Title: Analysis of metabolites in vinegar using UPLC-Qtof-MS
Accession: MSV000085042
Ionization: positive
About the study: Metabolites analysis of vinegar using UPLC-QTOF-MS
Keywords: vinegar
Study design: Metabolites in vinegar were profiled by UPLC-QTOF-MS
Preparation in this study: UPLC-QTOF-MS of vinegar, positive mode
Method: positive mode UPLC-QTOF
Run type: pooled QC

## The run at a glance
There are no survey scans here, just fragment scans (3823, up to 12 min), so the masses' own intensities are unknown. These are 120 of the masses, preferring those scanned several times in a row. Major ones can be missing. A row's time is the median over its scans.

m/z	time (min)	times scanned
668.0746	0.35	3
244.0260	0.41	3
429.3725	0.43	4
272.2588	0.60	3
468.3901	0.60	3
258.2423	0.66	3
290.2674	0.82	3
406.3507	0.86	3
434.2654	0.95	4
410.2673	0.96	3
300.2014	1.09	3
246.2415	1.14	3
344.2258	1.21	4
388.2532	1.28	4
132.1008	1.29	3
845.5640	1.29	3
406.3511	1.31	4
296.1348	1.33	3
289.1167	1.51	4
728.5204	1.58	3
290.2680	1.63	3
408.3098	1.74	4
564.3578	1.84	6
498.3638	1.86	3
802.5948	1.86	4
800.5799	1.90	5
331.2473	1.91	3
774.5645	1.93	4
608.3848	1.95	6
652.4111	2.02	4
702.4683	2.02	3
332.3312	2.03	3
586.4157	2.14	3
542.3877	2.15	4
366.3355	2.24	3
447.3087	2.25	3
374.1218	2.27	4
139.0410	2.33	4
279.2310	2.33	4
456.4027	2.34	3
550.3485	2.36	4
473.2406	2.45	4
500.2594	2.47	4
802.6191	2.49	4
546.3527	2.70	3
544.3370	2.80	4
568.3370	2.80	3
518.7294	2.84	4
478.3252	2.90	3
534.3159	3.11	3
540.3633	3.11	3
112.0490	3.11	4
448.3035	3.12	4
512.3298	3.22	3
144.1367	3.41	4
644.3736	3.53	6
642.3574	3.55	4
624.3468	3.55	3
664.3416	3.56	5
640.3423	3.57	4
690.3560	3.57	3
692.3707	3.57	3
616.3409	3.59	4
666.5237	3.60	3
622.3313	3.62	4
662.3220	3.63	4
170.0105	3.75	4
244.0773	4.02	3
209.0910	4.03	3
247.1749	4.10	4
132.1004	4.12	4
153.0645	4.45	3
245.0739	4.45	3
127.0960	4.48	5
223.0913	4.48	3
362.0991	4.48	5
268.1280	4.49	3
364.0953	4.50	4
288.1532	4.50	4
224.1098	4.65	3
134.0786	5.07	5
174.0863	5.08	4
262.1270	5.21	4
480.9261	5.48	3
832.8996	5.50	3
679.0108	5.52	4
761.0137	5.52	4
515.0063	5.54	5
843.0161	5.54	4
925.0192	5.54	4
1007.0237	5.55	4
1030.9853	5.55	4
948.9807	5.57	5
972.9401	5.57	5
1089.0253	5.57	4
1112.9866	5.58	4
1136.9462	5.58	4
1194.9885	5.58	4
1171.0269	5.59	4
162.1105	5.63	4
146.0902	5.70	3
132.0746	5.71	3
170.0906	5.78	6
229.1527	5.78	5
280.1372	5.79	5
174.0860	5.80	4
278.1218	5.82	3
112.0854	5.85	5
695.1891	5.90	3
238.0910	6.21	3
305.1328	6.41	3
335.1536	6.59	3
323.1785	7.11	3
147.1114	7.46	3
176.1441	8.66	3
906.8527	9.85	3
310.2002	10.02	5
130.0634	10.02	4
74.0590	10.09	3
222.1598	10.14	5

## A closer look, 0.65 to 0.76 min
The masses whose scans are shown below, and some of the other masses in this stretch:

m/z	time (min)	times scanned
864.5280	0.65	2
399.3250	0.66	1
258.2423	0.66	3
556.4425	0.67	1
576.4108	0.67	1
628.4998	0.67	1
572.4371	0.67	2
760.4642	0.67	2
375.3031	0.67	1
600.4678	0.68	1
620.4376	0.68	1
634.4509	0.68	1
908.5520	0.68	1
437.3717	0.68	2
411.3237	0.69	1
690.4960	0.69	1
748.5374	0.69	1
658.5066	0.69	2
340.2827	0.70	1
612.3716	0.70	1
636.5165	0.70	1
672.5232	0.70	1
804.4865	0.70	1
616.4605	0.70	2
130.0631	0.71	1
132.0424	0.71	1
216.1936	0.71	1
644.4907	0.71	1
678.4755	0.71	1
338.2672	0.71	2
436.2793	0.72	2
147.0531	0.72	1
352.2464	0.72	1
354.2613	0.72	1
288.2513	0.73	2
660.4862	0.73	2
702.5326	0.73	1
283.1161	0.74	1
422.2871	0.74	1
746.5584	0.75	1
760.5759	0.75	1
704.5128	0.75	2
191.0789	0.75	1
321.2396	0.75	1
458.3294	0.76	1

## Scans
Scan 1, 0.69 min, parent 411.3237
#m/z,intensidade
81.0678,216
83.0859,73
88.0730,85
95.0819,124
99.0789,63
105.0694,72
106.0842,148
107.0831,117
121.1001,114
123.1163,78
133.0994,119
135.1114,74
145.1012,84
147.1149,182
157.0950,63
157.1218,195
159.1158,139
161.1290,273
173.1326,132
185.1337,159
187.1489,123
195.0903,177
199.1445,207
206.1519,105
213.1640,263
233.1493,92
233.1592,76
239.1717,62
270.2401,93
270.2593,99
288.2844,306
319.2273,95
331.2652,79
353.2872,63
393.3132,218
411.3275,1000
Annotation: Best ion formula, uncertain: C28H43O2+.

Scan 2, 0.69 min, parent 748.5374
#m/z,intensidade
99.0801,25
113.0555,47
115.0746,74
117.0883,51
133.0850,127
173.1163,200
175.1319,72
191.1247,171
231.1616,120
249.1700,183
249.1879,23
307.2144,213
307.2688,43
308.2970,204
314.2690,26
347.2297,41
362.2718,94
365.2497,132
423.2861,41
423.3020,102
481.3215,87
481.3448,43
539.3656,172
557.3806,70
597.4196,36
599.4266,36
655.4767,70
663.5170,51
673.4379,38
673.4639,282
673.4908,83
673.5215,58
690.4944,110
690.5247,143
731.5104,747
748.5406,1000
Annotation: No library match. Formula candidates: C42H74N3O8+, score 0.15; C40H75N3NaO8+, score 0.10. Precursor loses NH3 to 731.5104.

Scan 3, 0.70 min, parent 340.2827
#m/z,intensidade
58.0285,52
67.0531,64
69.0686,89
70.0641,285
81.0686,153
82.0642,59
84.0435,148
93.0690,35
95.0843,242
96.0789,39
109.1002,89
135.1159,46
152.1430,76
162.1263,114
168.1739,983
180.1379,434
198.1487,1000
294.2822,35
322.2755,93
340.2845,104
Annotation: The ion is C20H38NO3+. (p = 0.99).
Peaks:
- 58.0285: C2H4NO+
- 67.0531: C5H7+
- 69.0686: C5H9+
- 70.0641: C4H8N+
- 81.0686: C6H9+
- 82.0642: C5H8N+
- 84.0435: C4H6NO+
- 95.0843: C7H11+
- 109.1002: C8H13+
- 135.1159: C10H15+
- 152.1430: C10H18N+ loss of C10H20O3
- 162.1263: C11H16N+
- 168.1739: C11H22N+ loss of C9H16O3
- 180.1379: C11H18NO+ loss of C9H20O2
- 198.1487: C11H20NO2+ loss of C9H18O
- 322.2755: C20H36NO2+ loss of H2O
- 340.2845: C20H38NO3+ (precursor)

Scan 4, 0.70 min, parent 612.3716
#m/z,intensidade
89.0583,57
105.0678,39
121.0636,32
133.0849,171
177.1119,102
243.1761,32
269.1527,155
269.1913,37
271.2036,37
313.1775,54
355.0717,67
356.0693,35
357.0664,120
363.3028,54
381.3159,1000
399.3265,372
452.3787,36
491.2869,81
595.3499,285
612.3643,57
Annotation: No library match. Formula candidates: C32H54NO10+, score 0.28. Precursor loses NH3 to 595.3499. By mass alone: 89.0583 C4H9O2+.

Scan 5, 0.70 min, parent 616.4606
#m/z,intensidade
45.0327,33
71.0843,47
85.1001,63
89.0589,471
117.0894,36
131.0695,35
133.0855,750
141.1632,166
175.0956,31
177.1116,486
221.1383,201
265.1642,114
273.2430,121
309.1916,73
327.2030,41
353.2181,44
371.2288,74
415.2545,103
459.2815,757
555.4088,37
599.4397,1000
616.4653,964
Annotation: The ion is C30H66NO11+. (p = 0.98). Class: Organooxygen compounds.
Peaks:
- 71.0843: C5H11+
- 85.1001: C6H13+
- 89.0589: C4H9O2+
- 133.0855: C6H13O3+
- 141.1632: C10H21+
- 177.1116: C8H17O4+
- 221.1383: C10H21O5+
- 265.1642: C12H25O6+
- 371.2288: C16H35O9+
- 415.2545: C18H39O10+
- 459.2815: C20H43O11+ loss of C10H23N
- 599.4397: C30H63O11+ loss of NH3
- 616.4653: C30H66NO11+ (precursor)

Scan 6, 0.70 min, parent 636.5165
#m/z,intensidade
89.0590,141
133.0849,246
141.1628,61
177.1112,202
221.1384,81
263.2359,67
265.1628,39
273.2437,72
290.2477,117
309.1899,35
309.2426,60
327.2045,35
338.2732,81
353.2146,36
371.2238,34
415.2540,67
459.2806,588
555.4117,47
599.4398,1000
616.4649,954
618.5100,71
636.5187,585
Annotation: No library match. No confident formula. By mass alone: 141.1628 C10H21+, 89.0590 C4H9O2+.

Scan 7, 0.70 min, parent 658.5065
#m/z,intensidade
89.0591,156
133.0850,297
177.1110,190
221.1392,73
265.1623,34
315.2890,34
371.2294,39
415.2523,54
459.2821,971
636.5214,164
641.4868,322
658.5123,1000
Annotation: Best ion formula, uncertain: C33H72NO11+. (p = 0.71).
Peaks:
- 89.0591: C4H9O2+
- 133.0850: C6H13O3+
- 177.1110: C8H17O4+
- 415.2523: C18H39O10+
- 459.2821: C20H43O11+ loss of C13H29N
- 641.4868: C33H69O11+ loss of NH3
- 658.5123: C33H72NO11+ (precursor)
Structure candidates for C33H68O11 [M+NH4]+, most likely first:
- 0.28 CCCCCCCCCCCC(C)OCCOCCOCCOCCOCCOCCOCCOCCOCCOCCO
- 0.10 C13-Alcohol-10-ethoxylate, CCCCCCCCCCCCCOCCOCCOCCOCCOCCOCCOCCOCCOCCOCCO
- 0.62 other

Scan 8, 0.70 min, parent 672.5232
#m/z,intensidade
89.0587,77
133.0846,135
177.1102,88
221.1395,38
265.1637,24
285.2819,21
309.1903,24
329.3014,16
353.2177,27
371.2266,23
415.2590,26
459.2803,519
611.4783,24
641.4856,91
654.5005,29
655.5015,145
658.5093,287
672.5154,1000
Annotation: Best ion formula, uncertain: C34H74NO11+. (p = 0.58).
Peaks:
- 89.0587: C4H9O2+
- 133.0846: C6H13O3+
- 177.1102: C8H17O4+
- 265.1637: C12H25O6+
- 309.1903: C14H29O7+
- 371.2266: C16H35O9+
- 459.2803: C20H43O11+
- 641.4856: C33H69O11+ loss of CH5N
- 655.5015: C34H71O11+ loss of NH3
- 672.5154: C34H74NO11+ (precursor)
Structure candidates for C34H70O11 [M+NH4]+, most likely first:
- 0.21 CCCCCCCCCCCCCCOCCOCCOCCOCCOCCOCCOCCOCCOCCOCCO
- 0.05 CCCCCCCCOCCOCCOCCOCCOCCOCCOCCOCCOCCOCCOCCCCCC
- 0.74 other

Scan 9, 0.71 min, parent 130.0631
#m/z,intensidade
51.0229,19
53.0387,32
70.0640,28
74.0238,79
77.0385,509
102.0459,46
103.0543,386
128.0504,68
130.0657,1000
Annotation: The ion is C9H8N+. (p = 1.00).
Peaks:
- 53.0387: C4H5+ loss of C5H3N
- 77.0385: C6H5+ loss of C3H3N
- 103.0543: C8H7+ loss of HCN
- 130.0657: C9H8N+ (precursor)

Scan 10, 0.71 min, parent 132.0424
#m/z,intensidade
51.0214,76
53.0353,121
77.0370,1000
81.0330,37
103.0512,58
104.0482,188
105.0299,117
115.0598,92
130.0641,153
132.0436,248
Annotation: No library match. Formula candidates: C8H6NO+, score 0.49. Precursor loses CO to 104.0482.

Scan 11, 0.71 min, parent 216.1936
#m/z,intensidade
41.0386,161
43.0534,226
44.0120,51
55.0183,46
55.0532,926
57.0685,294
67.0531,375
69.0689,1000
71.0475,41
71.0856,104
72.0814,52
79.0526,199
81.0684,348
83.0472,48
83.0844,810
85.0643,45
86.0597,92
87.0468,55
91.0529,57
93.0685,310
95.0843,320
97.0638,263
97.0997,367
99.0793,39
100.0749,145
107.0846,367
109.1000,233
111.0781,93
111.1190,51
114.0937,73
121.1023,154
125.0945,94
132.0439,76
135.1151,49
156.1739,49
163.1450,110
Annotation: The ion is C12H26NO2+. (p = 1.00).
Peaks:
- 41.0386: C3H5+ loss of C9H21NO2
- 43.0534: C3H7+ loss of C9H19NO2
- 44.0120: CH2NO+ loss of C11H24O
- 55.0183: C3H3O+
- 55.0532: C4H7+ loss of C8H19NO2
- 57.0685: C4H9+ loss of C8H17NO2
- 67.0531: C5H7+
- 69.0689: C5H9+ loss of C7H17NO2
- 71.0475: C4H7O+ loss of C8H19NO
- 71.0856: C5H11+ loss of C7H15NO2
- 72.0814: C4H10N+ loss of C8H16O2
- 79.0526: C6H7+
- 81.0684: C6H9+
- 83.0472: C5H7O+
- 83.0844: C6H11+ loss of C6H15NO2
- 85.0643: C5H9O+ loss of C7H17NO
- 86.0597: C4H8NO+ loss of C8H18O
- 91.0529: C7H7+
- 93.0685: C7H9+
- 95.0843: C7H11+
- 97.0638: C6H9O+
- 97.0997: C7H13+ loss of C5H13NO2
- 100.0749: C5H10NO+ loss of C7H16O
- 107.0846: C8H11+
- 109.1000: C8H13+
- 111.0781: C7H11O+
- 121.1023: C9H13+
- 135.1151: C10H15+
- 156.1739: C10H22N+ loss of C2H4O2

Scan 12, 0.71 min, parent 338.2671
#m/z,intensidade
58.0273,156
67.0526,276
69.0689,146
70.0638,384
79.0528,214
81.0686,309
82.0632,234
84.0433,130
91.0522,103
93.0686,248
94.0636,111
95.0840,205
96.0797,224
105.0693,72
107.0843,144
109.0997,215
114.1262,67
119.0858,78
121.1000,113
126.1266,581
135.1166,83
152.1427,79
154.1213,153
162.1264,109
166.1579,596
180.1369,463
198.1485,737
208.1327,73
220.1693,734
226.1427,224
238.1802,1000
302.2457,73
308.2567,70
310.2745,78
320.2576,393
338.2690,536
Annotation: The ion is C20H36NO3+. (p = 0.97).
Peaks:
- 58.0273: C2H4NO+
- 67.0526: C5H7+
- 69.0689: C5H9+
- 70.0638: C4H8N+
- 79.0528: C6H7+
- 81.0686: C6H9+
- 82.0632: C5H8N+
- 84.0433: C4H6NO+
- 91.0522: C7H7+
- 93.0686: C7H9+
- 94.0636: C6H8N+
- 95.0840: C7H11+
- 96.0797: C6H10N+
- 105.0693: C8H9+
- 107.0843: C8H11+
- 109.0997: C8H13+
- 114.1262: C7H16N+
- 119.0858: C9H11+
- 121.1000: C9H13+
- 126.1266: C8H16N+
- 135.1166: C10H15+
- 152.1427: C10H18N+ loss of C10H18O3
- 154.1213: C9H16NO+ loss of C11H20O2
- 162.1264: C11H16N+ loss of C9H20O3
- 166.1579: C11H20N+ loss of C9H16O3
- 180.1369: C11H18NO+ loss of C9H18O2
- 198.1485: C11H20NO2+ loss of C9H16O
- 208.1327: C12H18NO2+ loss of C8H18O
- 220.1693: C14H22NO+ loss of C6H14O2
- 226.1427: C12H20NO3+ loss of C8H16
- 238.1802: C14H24NO2+ loss of C6H12O
- 302.2457: C20H32NO+ loss of 2 H2O
- 308.2567: C19H34NO2+ loss of CH2O
- 310.2745: C19H36NO2+ loss of CO
- 320.2576: C20H34NO2+ loss of H2O
- 338.2690: C20H36NO3+ (precursor)

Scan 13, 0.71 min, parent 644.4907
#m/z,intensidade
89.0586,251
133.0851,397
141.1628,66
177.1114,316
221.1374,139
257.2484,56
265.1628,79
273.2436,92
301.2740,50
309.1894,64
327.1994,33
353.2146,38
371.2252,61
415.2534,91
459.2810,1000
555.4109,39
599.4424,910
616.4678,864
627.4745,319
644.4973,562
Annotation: Tentatively CCCCCCCCCCCCOCCOCCOCCOCCOCCOCCOCCOCCOCCOCCO or a related isomer (C32H66O11, [M+NH4]+). (p = 0.58). Class: Organooxygen compounds.
Peaks:
- 89.0586: C4H9O2+
- 133.0851: C6H13O3+
- 141.1628: C10H21+
- 177.1114: C8H17O4+
- 221.1374: C10H21O5+
- 257.2484: C16H33O2+
- 265.1628: C12H25O6+
- 301.2740: C18H37O3+
- 309.1894: C14H29O7+
- 371.2252: C16H35O9+
- 415.2534: C18H39O10+
- 459.2810: C20H43O11+ loss of C12H27N
- 644.4973: C32H70NO11+ (precursor)

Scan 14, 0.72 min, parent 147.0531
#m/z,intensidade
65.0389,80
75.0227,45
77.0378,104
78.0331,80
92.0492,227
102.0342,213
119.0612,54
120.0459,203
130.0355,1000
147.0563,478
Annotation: Likely formula C8H6N2O ([M+H]+, ion C8H7N2O+).

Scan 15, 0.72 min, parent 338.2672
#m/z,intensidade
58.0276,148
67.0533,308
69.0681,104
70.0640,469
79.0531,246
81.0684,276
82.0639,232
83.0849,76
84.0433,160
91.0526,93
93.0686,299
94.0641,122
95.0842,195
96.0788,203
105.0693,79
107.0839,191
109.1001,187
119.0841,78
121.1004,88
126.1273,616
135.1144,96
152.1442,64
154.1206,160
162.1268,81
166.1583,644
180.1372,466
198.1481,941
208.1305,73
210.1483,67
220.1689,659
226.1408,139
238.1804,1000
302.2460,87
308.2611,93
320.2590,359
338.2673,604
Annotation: The ion is C20H36NO3+. (p = 0.97).
Peaks:
- 58.0276: C2H4NO+
- 67.0533: C5H7+
- 69.0681: C5H9+
- 70.0640: C4H8N+
- 79.0531: C6H7+
- 81.0684: C6H9+
- 82.0639: C5H8N+
- 83.0849: C6H11+
- 84.0433: C4H6NO+
- 91.0526: C7H7+
- 93.0686: C7H9+
- 94.0641: C6H8N+
- 95.0842: C7H11+
- 96.0788: C6H10N+
- 105.0693: C8H9+
- 107.0839: C8H11+
- 109.1001: C8H13+
- 119.0841: C9H11+
- 121.1004: C9H13+
- 126.1273: C8H16N+
- 135.1144: C10H15+
- 152.1442: C10H18N+ loss of C10H18O3
- 154.1206: C9H16NO+ loss of C11H20O2
- 162.1268: C11H16N+ loss of C9H20O3
- 166.1583: C11H20N+ loss of C9H16O3
- 180.1372: C11H18NO+ loss of C9H18O2
- 198.1481: C11H20NO2+ loss of C9H16O
- 208.1305: C12H18NO2+ loss of C8H18O
- 210.1483: C12H20NO2+ loss of C8H16O
- 220.1689: C14H22NO+ loss of C6H14O2
- 226.1408: C12H20NO3+ loss of C8H16
- 238.1804: C14H24NO2+ loss of C6H12O
- 302.2460: C20H32NO+ loss of 2 H2O
- 320.2590: C20H34NO2+ loss of H2O
- 338.2673: C20H36NO3+ (precursor)

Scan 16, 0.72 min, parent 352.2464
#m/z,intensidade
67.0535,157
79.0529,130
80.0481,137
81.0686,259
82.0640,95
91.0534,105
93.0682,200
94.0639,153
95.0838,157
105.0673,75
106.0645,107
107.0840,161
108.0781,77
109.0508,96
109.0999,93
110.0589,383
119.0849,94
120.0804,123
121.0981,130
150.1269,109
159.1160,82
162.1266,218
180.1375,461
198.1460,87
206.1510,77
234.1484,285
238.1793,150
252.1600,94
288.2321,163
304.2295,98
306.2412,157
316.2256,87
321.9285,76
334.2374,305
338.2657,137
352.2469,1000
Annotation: The ion is C20H34NO4+. (p = 1.00).
Peaks:
- 67.0535: C5H7+
- 79.0529: C6H7+
- 80.0481: C5H6N+
- 81.0686: C6H9+
- 82.0640: C5H8N+
- 91.0534: C7H7+
- 93.0682: C7H9+
- 94.0639: C6H8N+
- 95.0838: C7H11+
- 105.0673: C8H9+
- 106.0645: C7H8N+
- 107.0840: C8H11+
- 109.0999: C8H13+
- 110.0589: C6H8NO+
- 119.0849: C9H11+
- 120.0804: C8H10N+
- 150.1269: C10H16N+
- 159.1160: C12H15+ loss of C8H19NO4
- 162.1266: C11H16N+ loss of C9H18O4
- 180.1375: C11H18NO+ loss of C9H16O3
- 198.1460: C11H20NO2+ loss of C9H14O2
- 206.1510: C13H20NO+ loss of C7H14O3
- 234.1484: C14H20NO2+ loss of C6H14O2
- 238.1793: C14H24NO2+ loss of C6H10O2
- 252.1600: C14H22NO3+ loss of C6H12O
- 288.2321: C19H30NO+ loss of CH2O2 + H2O
- 306.2412: C19H32NO2+ loss of CH2O2
- 316.2256: C20H30NO2+ loss of 2 H2O
- 334.2374: C20H32NO3+ loss of H2O
- 352.2469: C20H34NO4+ (precursor)

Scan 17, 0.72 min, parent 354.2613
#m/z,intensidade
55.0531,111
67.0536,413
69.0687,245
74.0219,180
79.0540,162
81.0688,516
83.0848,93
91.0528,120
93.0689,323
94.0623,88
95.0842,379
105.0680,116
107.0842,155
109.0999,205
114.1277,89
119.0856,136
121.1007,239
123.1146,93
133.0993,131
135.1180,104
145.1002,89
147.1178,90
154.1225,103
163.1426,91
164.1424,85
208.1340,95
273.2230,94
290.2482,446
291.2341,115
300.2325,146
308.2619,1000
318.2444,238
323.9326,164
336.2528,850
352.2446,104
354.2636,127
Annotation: Likely formula C20H35NO4 ([M+H]+, ion C20H36NO4+). (p = 0.79).
Peaks:
- 55.0531: C4H7+
- 67.0536: C5H7+
- 69.0687: C5H9+
- 74.0219: C2H4NO2+
- 79.0540: C6H7+
- 81.0688: C6H9+
- 83.0848: C6H11+
- 91.0528: C7H7+
- 93.0689: C7H9+
- 95.0842: C7H11+
- 105.0680: C8H9+
- 107.0842: C8H11+
- 109.0999: C8H13+
- 114.1277: C7H16N+
- 119.0856: C9H11+
- 121.1007: C9H13+
- 123.1146: C9H15+
- 133.0993: C10H13+
- 145.1002: C11H13+
- 147.1178: C11H15+
- 154.1225: C9H16NO+
- 164.1424: C11H18N+ loss of C9H18O4
- 208.1340: C12H18NO2+ loss of C8H18O2
- 290.2482: C19H32NO+ loss of CH2O2 + H2O
- 300.2325: C20H30NO+ loss of 3 H2O
- 318.2444: C20H32NO2+ loss of 2 H2O
- 336.2528: C20H34NO3+ loss of H2O
- 354.2636: C20H36NO4+ (precursor)

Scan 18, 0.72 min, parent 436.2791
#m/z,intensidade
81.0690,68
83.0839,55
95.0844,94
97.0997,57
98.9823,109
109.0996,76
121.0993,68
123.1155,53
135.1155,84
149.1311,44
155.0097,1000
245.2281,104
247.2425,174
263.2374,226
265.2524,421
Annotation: Best ion formula, uncertain: C21H43NO6P+. (p = 0.89).
Peaks:
- 81.0690: C6H9+
- 83.0839: C6H11+
- 95.0844: C7H11+
- 97.0997: C7H13+
- 98.9823: H4O4P+
- 109.0996: C8H13+
- 121.0993: C9H13+
- 123.1155: C9H15+
- 135.1155: C10H15+
- 149.1311: C11H17+
- 155.0097: C3H8O5P+
- 247.2425: C18H31+
- 263.2374: C18H31O+
- 265.2524: C18H33O+ loss of C3H10NO5P

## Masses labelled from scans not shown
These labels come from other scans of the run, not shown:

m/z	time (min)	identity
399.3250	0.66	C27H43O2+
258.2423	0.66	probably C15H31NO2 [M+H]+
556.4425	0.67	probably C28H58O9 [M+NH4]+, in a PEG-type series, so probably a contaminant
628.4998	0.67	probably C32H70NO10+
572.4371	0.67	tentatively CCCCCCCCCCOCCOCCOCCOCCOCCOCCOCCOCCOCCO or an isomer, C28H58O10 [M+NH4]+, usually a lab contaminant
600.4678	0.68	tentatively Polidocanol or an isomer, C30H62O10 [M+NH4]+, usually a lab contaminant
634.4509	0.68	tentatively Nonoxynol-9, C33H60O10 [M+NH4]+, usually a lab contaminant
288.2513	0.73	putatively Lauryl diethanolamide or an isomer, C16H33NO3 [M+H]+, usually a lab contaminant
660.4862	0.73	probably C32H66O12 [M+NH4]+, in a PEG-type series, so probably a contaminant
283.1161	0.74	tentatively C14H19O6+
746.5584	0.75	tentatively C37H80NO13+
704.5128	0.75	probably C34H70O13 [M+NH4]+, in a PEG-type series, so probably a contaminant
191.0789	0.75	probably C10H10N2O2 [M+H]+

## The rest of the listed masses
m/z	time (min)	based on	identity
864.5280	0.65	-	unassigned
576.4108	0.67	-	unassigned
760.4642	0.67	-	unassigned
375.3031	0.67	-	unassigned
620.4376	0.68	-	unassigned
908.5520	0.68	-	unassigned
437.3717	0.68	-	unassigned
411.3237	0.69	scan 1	tentatively C28H43O2+
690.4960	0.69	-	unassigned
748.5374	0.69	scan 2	unassigned
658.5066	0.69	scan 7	tentatively C33H72NO11+
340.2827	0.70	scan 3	C20H38NO3+
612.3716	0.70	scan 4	unassigned
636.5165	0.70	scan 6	unassigned
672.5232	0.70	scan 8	tentatively C34H74NO11+
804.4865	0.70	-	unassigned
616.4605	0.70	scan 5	C30H66NO11+, in a PEG-type series, so probably a contaminant
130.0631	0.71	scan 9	C9H8N+
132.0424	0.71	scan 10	unassigned
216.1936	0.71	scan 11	C12H26NO2+
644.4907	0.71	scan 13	tentatively CCCCCCCCCCCCOCCOCCOCCOCCOCCOCCOCCOCCOCCOCCO or an isomer, C32H66O11 [M+NH4]+, usually a lab contaminant
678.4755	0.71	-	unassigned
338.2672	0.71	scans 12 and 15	C20H36NO3+
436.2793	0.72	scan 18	tentatively C21H43NO6P+
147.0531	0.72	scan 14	probably C8H6N2O [M+H]+
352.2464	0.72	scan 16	C20H34NO4+
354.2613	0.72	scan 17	probably C20H35NO4 [M+H]+
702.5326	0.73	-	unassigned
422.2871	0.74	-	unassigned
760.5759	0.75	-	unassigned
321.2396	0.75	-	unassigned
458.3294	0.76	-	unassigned